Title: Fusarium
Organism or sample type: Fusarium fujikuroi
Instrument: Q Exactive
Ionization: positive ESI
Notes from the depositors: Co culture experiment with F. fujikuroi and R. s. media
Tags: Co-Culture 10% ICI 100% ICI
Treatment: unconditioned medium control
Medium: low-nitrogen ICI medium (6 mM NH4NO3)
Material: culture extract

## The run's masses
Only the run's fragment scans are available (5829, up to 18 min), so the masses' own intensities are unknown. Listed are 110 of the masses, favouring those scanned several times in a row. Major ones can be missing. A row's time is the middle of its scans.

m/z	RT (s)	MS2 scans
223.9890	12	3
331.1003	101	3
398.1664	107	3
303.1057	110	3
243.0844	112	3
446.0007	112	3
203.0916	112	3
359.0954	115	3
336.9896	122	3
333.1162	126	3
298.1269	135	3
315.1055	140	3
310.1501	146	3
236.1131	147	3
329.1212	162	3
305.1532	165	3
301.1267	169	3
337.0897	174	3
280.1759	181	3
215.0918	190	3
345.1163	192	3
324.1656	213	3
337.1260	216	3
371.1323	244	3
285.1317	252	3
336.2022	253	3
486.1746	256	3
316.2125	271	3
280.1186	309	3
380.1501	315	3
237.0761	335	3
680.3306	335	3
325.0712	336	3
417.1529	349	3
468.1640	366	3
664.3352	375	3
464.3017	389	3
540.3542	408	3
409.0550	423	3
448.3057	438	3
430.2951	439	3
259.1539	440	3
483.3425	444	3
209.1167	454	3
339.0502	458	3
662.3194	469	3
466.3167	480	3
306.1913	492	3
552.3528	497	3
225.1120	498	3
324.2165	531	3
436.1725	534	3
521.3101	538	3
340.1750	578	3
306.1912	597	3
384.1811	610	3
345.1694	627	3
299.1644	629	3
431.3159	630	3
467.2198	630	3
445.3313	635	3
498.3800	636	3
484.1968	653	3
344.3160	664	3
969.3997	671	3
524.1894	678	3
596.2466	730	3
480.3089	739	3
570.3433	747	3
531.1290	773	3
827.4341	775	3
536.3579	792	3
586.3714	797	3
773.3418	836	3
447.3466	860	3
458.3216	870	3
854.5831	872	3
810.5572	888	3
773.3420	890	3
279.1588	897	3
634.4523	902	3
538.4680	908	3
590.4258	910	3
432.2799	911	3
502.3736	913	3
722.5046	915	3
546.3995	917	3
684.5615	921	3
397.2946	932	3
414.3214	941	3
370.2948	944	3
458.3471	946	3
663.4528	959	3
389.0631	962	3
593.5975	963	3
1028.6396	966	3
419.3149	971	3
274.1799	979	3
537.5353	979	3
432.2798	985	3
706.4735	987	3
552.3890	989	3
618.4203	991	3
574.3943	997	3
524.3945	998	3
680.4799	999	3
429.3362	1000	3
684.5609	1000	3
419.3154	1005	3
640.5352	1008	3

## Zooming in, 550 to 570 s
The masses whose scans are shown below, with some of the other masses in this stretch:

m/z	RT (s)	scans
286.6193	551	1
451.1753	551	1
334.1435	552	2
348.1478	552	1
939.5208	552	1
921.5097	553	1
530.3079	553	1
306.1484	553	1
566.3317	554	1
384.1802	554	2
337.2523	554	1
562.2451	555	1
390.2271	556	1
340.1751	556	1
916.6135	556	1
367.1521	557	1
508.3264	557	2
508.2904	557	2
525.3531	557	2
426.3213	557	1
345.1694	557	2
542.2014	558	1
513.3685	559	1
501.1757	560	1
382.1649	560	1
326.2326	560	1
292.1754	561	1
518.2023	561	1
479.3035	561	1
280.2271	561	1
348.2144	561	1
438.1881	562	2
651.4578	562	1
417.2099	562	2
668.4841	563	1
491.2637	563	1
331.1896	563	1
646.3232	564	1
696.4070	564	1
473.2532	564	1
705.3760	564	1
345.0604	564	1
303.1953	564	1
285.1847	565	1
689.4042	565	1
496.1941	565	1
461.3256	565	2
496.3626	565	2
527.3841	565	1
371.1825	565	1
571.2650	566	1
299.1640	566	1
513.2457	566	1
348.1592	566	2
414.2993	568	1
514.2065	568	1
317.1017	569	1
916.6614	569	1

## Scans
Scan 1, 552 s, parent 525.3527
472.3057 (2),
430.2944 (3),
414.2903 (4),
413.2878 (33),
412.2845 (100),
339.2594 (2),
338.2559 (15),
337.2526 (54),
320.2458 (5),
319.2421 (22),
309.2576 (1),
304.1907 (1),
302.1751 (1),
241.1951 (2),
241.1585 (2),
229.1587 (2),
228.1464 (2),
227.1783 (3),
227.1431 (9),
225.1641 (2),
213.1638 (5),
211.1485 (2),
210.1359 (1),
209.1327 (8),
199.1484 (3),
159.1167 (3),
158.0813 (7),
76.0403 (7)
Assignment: Ion C28H49N2O7+, likely [M+NH4]+ of C28H45NO7; structure open.

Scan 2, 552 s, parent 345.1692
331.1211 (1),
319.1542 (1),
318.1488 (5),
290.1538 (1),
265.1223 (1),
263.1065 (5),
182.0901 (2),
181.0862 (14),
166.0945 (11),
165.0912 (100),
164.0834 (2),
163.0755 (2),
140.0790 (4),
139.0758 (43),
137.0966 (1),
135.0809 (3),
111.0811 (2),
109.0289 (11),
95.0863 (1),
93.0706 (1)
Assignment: Ion C20H25O5+, likely [M+H]+ of C20H24O5; structure open. Confidence 0.86.
Peaks: 263.1065 = C18H15O2+; 181.0862 = C10H13O3+ loss of C10H12O2; 165.0912 = C10H13O2+ loss of C10H12O3; 139.0758 = C8H11O2+; 109.0289 = C6H5O2+

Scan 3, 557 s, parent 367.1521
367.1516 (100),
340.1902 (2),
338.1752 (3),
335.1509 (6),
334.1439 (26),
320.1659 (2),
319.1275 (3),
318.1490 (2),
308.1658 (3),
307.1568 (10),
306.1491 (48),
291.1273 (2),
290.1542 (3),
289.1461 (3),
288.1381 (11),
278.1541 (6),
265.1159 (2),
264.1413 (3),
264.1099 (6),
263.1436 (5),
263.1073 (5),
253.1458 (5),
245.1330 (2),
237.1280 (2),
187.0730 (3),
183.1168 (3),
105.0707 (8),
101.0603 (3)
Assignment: Appears at about the same time as scan 2, and the two masses fit one molecule, C20H24O5, as [M+H]+ there and [M+Na]+ here. That would make the ion C20H24NaO5+.

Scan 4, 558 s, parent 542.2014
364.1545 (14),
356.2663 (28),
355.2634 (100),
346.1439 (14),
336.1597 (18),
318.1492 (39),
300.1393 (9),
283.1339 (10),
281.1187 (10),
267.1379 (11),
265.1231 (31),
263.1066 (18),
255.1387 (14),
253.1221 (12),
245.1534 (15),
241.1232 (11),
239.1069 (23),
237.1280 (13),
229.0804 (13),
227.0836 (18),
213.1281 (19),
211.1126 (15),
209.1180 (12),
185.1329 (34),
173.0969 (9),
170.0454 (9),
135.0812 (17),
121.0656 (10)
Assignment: Ion C28H32NO10+, likely [M+H]+ of C28H31NO10; structure open. Confidence 0.75.
Peaks: 364.1545 = C22H22NO4+ loss of C6H10O6; 346.1439 = C22H20NO3+ loss of C6H12O7; 336.1597 = C21H22NO3+; 318.1492 = C21H20NO2+; 300.1393 = C21H18NO+; 283.1339 = C18H19O3+; 281.1187 = C18H17O3+; 267.1379 = C18H19O2+; 265.1231 = C18H17O2+; 263.1066 = C18H15O2+; 255.1387 = C17H19O2+; 253.1221 = C17H17O2+; 245.1534 = C16H21O2+; 241.1232 = C16H17O2+; 239.1069 = C16H15O2+; 237.1280 = C17H17O+; 213.1281 = C15H17O+; 211.1126 = C15H15O+; 209.1180 = C12H17O3+; 185.1329 = C14H17+; 173.0969 = C12H13O+; 170.0454 = C7H8NO4+; 135.0812 = C9H11O+; 121.0656 = C8H9O+

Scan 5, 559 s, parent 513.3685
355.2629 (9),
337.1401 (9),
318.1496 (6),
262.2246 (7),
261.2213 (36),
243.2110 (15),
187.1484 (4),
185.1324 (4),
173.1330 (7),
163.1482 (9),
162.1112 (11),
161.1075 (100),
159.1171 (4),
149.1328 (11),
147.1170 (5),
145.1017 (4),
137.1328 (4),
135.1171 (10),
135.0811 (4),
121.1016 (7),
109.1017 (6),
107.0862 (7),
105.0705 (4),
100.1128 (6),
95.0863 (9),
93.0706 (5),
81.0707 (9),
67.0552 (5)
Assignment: Formula candidates: C31H49N2O4+ 0.59. Assuming C31H49N2O4+: fragment formulas: 355.2629 C24H35O2+, 261.2213 C18H29O+, 243.2110 C18H27+, 187.1484 C14H19+, 173.1330 C13H17+, 163.1482 C12H19+, 161.1075 C10H13N2+, 149.1328 C11H17+, 147.1170 C11H15+, 145.1017 C11H13+, 137.1328 C10H17+, 135.1171 C10H15+, 121.1016 C9H13+, 109.1017 C8H13+, 107.0862 C8H11+, 100.1128 C6H14N+, 95.0863 C7H11+, 93.0706 C7H9+, 81.0707 C6H9+, 67.0552 C5H7+. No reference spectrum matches.

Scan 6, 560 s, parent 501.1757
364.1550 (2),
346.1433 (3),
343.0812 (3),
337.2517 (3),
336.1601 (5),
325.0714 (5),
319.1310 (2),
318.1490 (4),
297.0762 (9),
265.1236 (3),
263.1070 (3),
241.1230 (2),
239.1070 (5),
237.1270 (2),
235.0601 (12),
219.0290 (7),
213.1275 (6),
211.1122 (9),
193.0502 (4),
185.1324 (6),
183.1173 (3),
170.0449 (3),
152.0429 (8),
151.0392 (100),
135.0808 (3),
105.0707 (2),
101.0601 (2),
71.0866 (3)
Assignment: Best ion formula, uncertain: C26H29O10+. Confidence 0.65.
Peaks: 325.0714 = C18H13O6+ loss of C8H16O4; 297.0762 = C17H13O5+; 239.1070 = C16H15O2+; 235.0601 = C12H11O5+; 219.0290 = C11H7O5+; 213.1275 = C15H17O+; 211.1122 = C15H15O+; 185.1324 = C14H17+; 151.0392 = C8H7O3+

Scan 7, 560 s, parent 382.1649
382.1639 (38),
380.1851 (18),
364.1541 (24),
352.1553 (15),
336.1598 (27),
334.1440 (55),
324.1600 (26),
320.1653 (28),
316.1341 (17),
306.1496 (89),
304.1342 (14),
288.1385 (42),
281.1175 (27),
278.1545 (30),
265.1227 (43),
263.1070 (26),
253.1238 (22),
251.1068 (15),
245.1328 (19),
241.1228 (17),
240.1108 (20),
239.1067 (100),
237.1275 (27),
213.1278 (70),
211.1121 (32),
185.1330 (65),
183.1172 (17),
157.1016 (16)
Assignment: Composition C22H24NO5+; not identified further. Confidence 1.00.
Peaks: 382.1639 = C22H24NO5+ precursor; 364.1541 = C22H22NO4+ loss of H2O; 352.1553 = C21H22NO4+ loss of CH2O; 336.1598 = C21H22NO3+ loss of CH2O2; 334.1440 = C21H20NO3+ loss of CH4O2; 324.1600 = C20H22NO3+ loss of C2H2O2; 320.1653 = C21H22NO2+ loss of CH2O3; 316.1341 = C21H18NO2+; 306.1496 = C20H20NO2+ loss of C2H4O3; 304.1342 = C20H18NO2+ loss of C2H6O3; 288.1385 = C20H18NO+ loss of C2H6O4; 281.1175 = C18H17O3+ loss of C4H7NO2; 278.1545 = C19H20NO+ loss of C3H4O4; 265.1227 = C18H17O2+ loss of C4H7NO3; 263.1070 = C18H15O2+ loss of C4H9NO3; 253.1238 = C17H17O2+ loss of C5H7NO3; 251.1068 = C17H15O2+ loss of C5H9NO3; 245.1328 = C19H17+ loss of C3H7NO5; 241.1228 = C16H17O2+ loss of C6H7NO3; 239.1067 = C16H15O2+ loss of C6H9NO3; 237.1275 = C17H17O+ loss of C5H7NO4; 213.1278 = C15H17O+ loss of C7H7NO4; 211.1121 = C15H15O+ loss of C7H9NO4; 185.1330 = C14H17+ loss of C8H7NO5; 183.1172 = C14H15+ loss of C8H9NO5; 157.1016 = C12H13+

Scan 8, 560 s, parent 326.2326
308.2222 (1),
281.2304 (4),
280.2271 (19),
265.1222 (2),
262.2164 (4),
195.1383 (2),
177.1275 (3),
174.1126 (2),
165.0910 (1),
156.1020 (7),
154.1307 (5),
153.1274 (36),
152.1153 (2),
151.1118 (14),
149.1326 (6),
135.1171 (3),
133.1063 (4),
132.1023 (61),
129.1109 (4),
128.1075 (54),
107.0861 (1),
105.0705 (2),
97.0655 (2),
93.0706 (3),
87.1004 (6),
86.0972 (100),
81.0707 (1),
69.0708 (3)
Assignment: Composition C18H32NO4+; not identified further. Confidence 1.00. Class: Carboxylic acids and derivatives.
Peaks: 280.2271 = C17H30NO2+ loss of CH2O2; 156.1020 = C8H14NO2+ loss of C10H18O2; 153.1274 = C10H17O+ loss of C8H15NO3; 151.1118 = C10H15O+ loss of C8H17NO3; 149.1326 = C11H17+ loss of C7H15NO4; 132.1023 = C6H14NO2+ loss of C12H18O2; 128.1075 = C7H14NO+ loss of C11H18O3; 86.0972 = C5H12N+

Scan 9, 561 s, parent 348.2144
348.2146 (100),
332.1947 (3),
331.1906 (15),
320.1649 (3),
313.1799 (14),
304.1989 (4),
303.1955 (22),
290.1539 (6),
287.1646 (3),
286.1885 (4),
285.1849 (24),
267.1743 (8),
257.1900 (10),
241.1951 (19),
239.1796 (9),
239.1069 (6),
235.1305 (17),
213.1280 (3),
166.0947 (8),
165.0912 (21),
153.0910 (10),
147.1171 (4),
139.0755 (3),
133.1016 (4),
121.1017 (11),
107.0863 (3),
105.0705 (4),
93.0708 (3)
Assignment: Composition C18H31NNaO4+; not identified further. This ion alone may not settle the call. Confidence 0.93.
Peaks: 348.2146 = C18H31NNaO4+ precursor; 331.1906 = C18H28NaO4+ loss of NH3; 303.1955 = C17H28NaO3+ loss of CH3NO; 257.1900 = C18H25O+; 235.1305 = C12H20NaO3+ loss of C6H11NO; 213.1280 = C15H17O+; 165.0912 = C10H13O2+ loss of C8H18NNaO2; 153.0910 = C9H13O2+ loss of C9H18NNaO2; 147.1171 = C11H15+; 139.0755 = C8H11O2+; 133.1016 = C10H13+; 121.1017 = C9H13+; 107.0863 = C8H11+; 105.0705 = C8H9+; 93.0708 = C7H9+

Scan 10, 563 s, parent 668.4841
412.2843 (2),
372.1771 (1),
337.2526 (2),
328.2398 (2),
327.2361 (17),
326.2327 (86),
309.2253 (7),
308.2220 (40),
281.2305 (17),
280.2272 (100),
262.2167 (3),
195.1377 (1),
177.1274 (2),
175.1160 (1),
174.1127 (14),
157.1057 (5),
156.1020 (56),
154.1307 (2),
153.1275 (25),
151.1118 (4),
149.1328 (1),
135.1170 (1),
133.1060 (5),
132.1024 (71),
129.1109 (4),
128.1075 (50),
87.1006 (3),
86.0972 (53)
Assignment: Best ion formula, uncertain: C36H66N3O8+. This ion alone may not settle the call. Confidence 0.88.
Peaks: 326.2327 = C18H32NO4+; 308.2220 = C18H30NO3+; 280.2272 = C17H30NO2+; 174.1127 = C8H16NO3+; 156.1020 = C8H14NO2+; 153.1275 = C10H17O+; 132.1024 = C6H14NO2+; 128.1075 = C7H14NO+; 86.0972 = C5H12N+

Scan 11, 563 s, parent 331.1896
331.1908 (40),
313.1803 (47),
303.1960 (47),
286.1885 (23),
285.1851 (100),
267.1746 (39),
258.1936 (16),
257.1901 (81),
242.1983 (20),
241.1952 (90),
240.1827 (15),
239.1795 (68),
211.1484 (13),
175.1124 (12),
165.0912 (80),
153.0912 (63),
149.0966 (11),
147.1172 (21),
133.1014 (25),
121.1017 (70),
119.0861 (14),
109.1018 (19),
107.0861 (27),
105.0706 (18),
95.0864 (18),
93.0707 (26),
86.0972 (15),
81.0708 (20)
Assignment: Level 4: C20H27O4+.
Peaks: 331.1908 = C20H27O4+ precursor; 313.1803 = C20H25O3+ loss of H2O; 303.1960 = C19H27O3+ loss of CO; 285.1851 = C19H25O2+ loss of CH2O2; 267.1746 = C19H23O+ loss of CH2O2 + H2O; 257.1901 = C18H25O+ loss of C2H2O3; 241.1952 = C18H25+ loss of C2H2O4; 239.1795 = C18H23+ loss of C2H4O4; 211.1484 = C16H19+ loss of C4H8O4; 175.1124 = C12H15O+ loss of C8H12O3; 165.0912 = C10H13O2+ loss of C10H14O2; 153.0912 = C9H13O2+ loss of C11H14O2; 149.0966 = C10H13O+ loss of C10H14O3; 147.1172 = C11H15+ loss of C9H12O4; 133.1014 = C10H13+ loss of C10H14O4; 121.1017 = C9H13+; 119.0861 = C9H11+; 109.1018 = C8H13+; 107.0861 = C8H11+; 105.0706 = C8H9+; 95.0864 = C7H11+; 93.0707 = C7H9+; 81.0708 = C6H9+

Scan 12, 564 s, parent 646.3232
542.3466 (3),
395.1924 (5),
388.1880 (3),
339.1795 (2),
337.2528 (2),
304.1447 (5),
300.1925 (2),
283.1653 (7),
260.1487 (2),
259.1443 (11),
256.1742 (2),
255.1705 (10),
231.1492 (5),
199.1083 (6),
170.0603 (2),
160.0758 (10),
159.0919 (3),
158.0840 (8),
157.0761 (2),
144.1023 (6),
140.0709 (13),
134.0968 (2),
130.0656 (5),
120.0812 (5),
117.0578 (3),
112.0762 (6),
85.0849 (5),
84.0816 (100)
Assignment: Ion C35H44N5O7+, likely [M+H]+ of C35H43N5O7; structure open. Confidence 0.86. Class: Carboxylic acids and derivatives.
Possible structures for C35H43N5O7 [M+H]+ (probability): apicidin F, COn1cc(CC2N=C(O)C(CCCCCC(=O)O)N=C(O)C3CCCCN3C(=O)C(Cc3ccccc3)N=C2O)c2ccccc21 14%; other 86%
Peaks: 395.1924 = C18H27N4O6+; 304.1447 = C19H18N3O+; 283.1653 = C14H23N2O4+; 259.1443 = C15H19N2O2+; 255.1705 = C13H23N2O3+; 231.1492 = C14H19N2O+; 199.1083 = C9H15N2O3+; 160.0758 = C10H10NO+; 144.1023 = C7H14NO2+; 140.0709 = C7H10NO2+; 130.0656 = C9H8N+; 120.0812 = C8H10N+; 112.0762 = C6H10NO+; 84.0816 = C5H10N+

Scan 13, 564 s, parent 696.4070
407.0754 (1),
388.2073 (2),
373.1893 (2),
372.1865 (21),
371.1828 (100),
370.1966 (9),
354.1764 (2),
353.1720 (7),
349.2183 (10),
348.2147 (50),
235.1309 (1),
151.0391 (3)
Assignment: Formula candidates: C35H58N3O11+ 0.13. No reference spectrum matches.

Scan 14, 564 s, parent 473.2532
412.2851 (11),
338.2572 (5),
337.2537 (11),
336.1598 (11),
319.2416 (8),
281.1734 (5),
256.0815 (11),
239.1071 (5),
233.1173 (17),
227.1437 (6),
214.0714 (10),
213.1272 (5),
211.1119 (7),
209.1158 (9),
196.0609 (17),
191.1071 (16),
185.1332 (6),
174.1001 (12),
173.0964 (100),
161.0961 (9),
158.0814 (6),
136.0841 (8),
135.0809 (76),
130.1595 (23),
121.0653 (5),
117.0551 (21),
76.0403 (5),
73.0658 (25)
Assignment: Best ion formula, uncertain: C27H37O7+. Confidence 0.89. Class: Benzene and substituted derivatives.
Peaks: 337.2537 = C24H33O+ loss of C3H4O6; 319.2416 = C24H31+ loss of C3H6O7; 239.1071 = C16H15O2+; 233.1173 = C14H17O3+; 227.1437 = C16H19O+; 213.1272 = C15H17O+; 211.1119 = C15H15O+; 191.1071 = C12H15O2+; 185.1332 = C14H17+; 173.0964 = C12H13O+; 161.0961 = C11H13O+; 135.0809 = C9H11O+; 121.0653 = C8H9O+; 117.0551 = C5H9O3+; 73.0658 = C4H9O+

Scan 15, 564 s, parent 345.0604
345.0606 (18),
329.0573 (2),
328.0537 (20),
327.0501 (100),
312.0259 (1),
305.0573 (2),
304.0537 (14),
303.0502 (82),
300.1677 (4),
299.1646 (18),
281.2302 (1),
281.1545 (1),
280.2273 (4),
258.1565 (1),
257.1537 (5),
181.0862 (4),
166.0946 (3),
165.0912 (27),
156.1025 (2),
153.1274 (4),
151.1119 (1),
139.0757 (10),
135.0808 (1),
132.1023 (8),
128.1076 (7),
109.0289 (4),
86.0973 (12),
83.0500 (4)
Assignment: Precursor loses H2O to 327.0501, C2H2O to 303.0502. Small ions: 132.1023 C6H14NO2+, 128.1076 C7H14NO+, 86.0973 C5H12N+. No formula scored well. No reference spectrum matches.

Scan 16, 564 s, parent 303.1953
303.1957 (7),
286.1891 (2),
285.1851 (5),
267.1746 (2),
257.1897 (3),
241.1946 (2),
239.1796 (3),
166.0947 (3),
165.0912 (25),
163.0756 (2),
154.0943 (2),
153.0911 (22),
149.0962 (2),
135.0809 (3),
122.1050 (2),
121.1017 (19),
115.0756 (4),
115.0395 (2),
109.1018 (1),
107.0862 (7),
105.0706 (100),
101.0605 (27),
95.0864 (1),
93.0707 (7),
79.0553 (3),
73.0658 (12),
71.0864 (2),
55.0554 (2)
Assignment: Composition C19H27O3+; not identified further. Confidence 1.00.
Peaks: 303.1957 = C19H27O3+ precursor; 285.1851 = C19H25O2+ loss of H2O; 165.0912 = C10H13O2+ loss of C9H14O; 153.0911 = C9H13O2+ loss of C10H14O; 121.1017 = C9H13+ loss of C10H14O3; 107.0862 = C8H11+ loss of C11H16O3; 105.0706 = C8H9+ loss of C11H18O3; 101.0605 = C5H9O2+; 93.0707 = C7H9+; 73.0658 = C4H9O+

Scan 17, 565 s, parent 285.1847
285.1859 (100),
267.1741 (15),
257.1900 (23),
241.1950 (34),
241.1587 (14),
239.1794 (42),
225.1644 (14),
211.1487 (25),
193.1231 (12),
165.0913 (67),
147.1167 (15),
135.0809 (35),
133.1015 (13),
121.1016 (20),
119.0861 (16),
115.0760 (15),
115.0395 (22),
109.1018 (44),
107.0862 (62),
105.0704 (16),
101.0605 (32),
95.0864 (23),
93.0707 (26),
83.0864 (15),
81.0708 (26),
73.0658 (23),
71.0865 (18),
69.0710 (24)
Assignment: The ion is best explained as C19H25O2+.
Peaks: 285.1859 = C19H25O2+ precursor; 267.1741 = C19H23O+ loss of H2O; 257.1900 = C18H25O+ loss of CO; 241.1950 = C18H25+ loss of CO2; 241.1587 = C17H21O+ loss of C2H4O; 239.1794 = C18H23+ loss of CH2O2; 225.1644 = C17H21+ loss of C2H4O2; 211.1487 = C16H19+ loss of C3H6O2; 193.1231 = C12H17O2+ loss of C7H8; 165.0913 = C10H13O2+ loss of C9H12; 147.1167 = C11H15+ loss of C8H10O2; 135.0809 = C9H11O+ loss of C10H14O; 133.1015 = C10H13+ loss of C9H12O2; 121.1016 = C9H13+ loss of C10H12O2; 119.0861 = C9H11+ loss of C10H14O2; 115.0760 = C6H11O2+ loss of C13H14; 109.1018 = C8H13+ loss of C11H12O2; 107.0862 = C8H11+ loss of C11H14O2; 105.0704 = C8H9+ loss of C11H16O2; 101.0605 = C5H9O2+ loss of C14H16; 95.0864 = C7H11+ loss of C12H14O2; 93.0707 = C7H9+ loss of C12H16O2; 83.0864 = C6H11+; 81.0708 = C6H9+; 73.0658 = C4H9O+; 71.0865 = C5H11+; 69.0710 = C5H9+

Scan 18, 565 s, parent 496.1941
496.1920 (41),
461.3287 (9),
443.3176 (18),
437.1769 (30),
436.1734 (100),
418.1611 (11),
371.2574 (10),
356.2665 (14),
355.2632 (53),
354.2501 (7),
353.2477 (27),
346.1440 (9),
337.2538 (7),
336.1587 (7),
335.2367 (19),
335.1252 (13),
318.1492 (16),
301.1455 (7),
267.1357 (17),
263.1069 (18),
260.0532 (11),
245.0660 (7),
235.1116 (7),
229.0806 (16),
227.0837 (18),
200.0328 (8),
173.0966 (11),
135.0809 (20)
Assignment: Ion C25H31NNaO8+, likely [M+Na]+ of C25H31NO8; structure open. Confidence 0.87.
Peaks: 496.1920 = C25H31NNaO8+ precursor; 436.1734 = C23H27NNaO6+ loss of C2H4O2; 418.1611 = C20H27NaO8+•; 336.1587 = C19H23NNaO3+ loss of C6H8O5; 335.1252 = C19H20NaO4+ loss of C6H11NO4; 318.1492 = C21H20NO2+; 301.1455 = C18H21O4+ loss of C7H10NNaO4; 267.1357 = C16H20NaO2+; 263.1069 = C18H15O2+; 260.0532 = C11H11NNaO5+; 245.0660 = C10H13O7+; 235.1116 = C17H15O+; 200.0328 = C9H7NNaO3+; 173.0966 = C12H13O+; 135.0809 = C9H11O+

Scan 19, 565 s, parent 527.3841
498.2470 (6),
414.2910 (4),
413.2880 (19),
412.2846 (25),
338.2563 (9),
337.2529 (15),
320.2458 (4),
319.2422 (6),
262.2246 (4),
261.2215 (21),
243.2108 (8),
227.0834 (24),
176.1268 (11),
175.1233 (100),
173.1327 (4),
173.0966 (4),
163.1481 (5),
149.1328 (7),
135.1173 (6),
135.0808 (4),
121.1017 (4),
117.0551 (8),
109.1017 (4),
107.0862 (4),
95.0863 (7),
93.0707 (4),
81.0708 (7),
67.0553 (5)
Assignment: Small ions: 163.1481 C12H19+, 149.1328 C11H17+, 135.1173 C10H15+, 117.0551 C5H9O3+, 95.0863 C7H11+, 81.0708 C6H9+. No formula scored well. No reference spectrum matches.

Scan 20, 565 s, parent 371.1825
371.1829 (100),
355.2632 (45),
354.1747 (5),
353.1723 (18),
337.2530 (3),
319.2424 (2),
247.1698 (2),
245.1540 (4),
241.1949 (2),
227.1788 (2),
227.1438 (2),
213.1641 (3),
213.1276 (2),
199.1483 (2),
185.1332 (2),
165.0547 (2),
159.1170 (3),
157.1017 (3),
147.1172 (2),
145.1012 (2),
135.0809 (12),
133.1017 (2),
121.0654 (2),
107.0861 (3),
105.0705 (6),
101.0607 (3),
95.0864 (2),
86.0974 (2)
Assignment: Ion C20H28NaO5+, likely [M+Na]+ of C20H28O5; structure open.

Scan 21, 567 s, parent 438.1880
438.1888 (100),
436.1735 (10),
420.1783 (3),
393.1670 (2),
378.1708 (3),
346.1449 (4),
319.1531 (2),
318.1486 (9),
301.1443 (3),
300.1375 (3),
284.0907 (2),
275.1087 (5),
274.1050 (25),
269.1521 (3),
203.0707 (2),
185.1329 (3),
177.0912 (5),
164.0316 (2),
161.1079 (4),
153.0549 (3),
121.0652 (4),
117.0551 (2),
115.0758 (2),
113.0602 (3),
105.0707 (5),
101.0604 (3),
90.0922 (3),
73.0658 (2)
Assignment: Ion C23H29NNaO6+, likely [M+Na]+ of C23H29NO6; structure open. Confidence 0.82.
Possible structures for C23H29NO6 [M+Na]+ (probability): CC=C(C=C(C)C=C(C)C=CC=C(C)C(=O)C1C(=O)NC2(O)CCOC12)C(=O)OC 13%; other 87%
Peaks: 438.1888 = C23H29NNaO6+ precursor; 420.1783 = C23H27NNaO5+ loss of H2O; 393.1670 = C22H26NaO5+ loss of CH3NO; 378.1708 = C23H24NO4+; 346.1449 = C22H20NO3+; 301.1443 = C18H21O4+ loss of C5H8NNaO2; 300.1375 = C19H19NNaO+ loss of C4H10O5; 284.0907 = C14H15NNaO4+ loss of C9H14O2; 274.1050 = C13H17NNaO4+ loss of C10H12O2; 269.1521 = C16H22NaO2+ loss of C7H7NO4; 203.0707 = C12H11O3+; 185.1329 = C14H17+; 177.0912 = C11H13O2+; 164.0316 = C6H7NNaO3+; 153.0549 = C8H9O3+; 121.0652 = C8H9O+; 117.0551 = C5H9O3+; 115.0758 = C6H11O2+; 113.0602 = C6H9O2+; 105.0707 = C8H9+; 101.0604 = C5H9O2+; 90.0922 = C4H12NO+; 73.0658 = C4H9O+

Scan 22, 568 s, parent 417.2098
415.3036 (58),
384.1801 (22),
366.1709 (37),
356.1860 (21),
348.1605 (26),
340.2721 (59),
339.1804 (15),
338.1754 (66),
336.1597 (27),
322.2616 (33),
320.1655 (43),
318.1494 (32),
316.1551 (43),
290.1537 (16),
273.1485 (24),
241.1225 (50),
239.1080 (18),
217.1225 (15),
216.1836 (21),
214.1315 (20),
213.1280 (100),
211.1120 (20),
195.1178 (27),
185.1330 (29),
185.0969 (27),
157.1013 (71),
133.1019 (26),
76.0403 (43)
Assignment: Small ions: 157.1013 C12H13+, 133.1019 C10H13+, 76.0403 C2H6NO2+. No formula scored well. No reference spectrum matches.

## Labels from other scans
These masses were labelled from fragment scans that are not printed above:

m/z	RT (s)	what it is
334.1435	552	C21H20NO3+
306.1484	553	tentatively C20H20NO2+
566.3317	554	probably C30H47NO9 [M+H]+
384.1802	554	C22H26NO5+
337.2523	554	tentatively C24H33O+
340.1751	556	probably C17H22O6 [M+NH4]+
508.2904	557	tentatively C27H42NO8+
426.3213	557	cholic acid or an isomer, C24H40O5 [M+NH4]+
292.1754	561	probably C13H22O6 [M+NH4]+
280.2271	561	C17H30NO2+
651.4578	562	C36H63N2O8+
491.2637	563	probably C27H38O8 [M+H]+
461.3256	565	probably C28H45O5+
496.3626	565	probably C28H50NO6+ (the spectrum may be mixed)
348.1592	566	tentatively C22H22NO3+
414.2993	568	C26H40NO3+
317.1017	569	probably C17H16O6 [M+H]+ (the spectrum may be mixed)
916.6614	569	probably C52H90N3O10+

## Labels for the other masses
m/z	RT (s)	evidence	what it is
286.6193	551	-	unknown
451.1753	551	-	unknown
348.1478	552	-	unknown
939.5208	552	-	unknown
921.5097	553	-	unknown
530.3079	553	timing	probably [M+Na]+ of the molecule that gives 525.3531 (C28H45NO7)
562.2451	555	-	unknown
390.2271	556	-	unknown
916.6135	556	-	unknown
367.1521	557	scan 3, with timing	probably [M+Na]+ of the molecule that gives 345.1694 (C20H24O5)
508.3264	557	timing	probably [M+H]+ of the molecule that gives 525.3531 (C28H45NO7)
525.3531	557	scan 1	probably C28H45NO7 [M+NH4]+
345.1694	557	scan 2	probably C20H24O5 [M+H]+
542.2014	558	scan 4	probably C28H31NO10 [M+H]+
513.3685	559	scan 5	unknown
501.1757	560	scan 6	tentatively C26H29O10+
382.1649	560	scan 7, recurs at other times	C22H24NO5+ (perhaps background, or a peak's tail)
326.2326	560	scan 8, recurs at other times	C18H32NO4+ (perhaps background, or a peak's tail)
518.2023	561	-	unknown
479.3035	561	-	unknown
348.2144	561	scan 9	probably C18H31NNaO4+
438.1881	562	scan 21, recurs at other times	probably C23H29NO6 [M+Na]+ (perhaps background, or a peak's tail)
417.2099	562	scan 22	unknown
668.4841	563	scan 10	tentatively C36H66N3O8+
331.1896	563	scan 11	C20H27O4+
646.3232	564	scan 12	probably C35H43N5O7 [M+H]+
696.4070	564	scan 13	unknown
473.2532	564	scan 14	tentatively C27H37O7+
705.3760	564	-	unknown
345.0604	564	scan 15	unknown
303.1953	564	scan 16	C19H27O3+
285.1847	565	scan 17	C19H25O2+
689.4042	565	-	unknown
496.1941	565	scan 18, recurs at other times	probably C25H31NO8 [M+Na]+ (perhaps background, or a peak's tail)
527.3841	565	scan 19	unknown
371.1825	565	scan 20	probably C20H28O5 [M+Na]+
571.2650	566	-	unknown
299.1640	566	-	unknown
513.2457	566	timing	probably [M+Na]+ of the molecule that gives 491.2637 (C27H38O8)
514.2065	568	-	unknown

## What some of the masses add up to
- At 557 s, 3 masses probably come from one molecule, C28H45NO7: 525.3531 [M+NH4]+, 508.3264 [M+H]+ and 530.3079 [M+Na]+.
- At 557 s, 2 masses probably come from one molecule, C20H24O5: 345.1694 [M+H]+ and 367.1521 [M+Na]+.
- At 563 s, 2 masses probably come from one molecule, C27H38O8: 491.2637 [M+H]+ and 513.2457 [M+Na]+.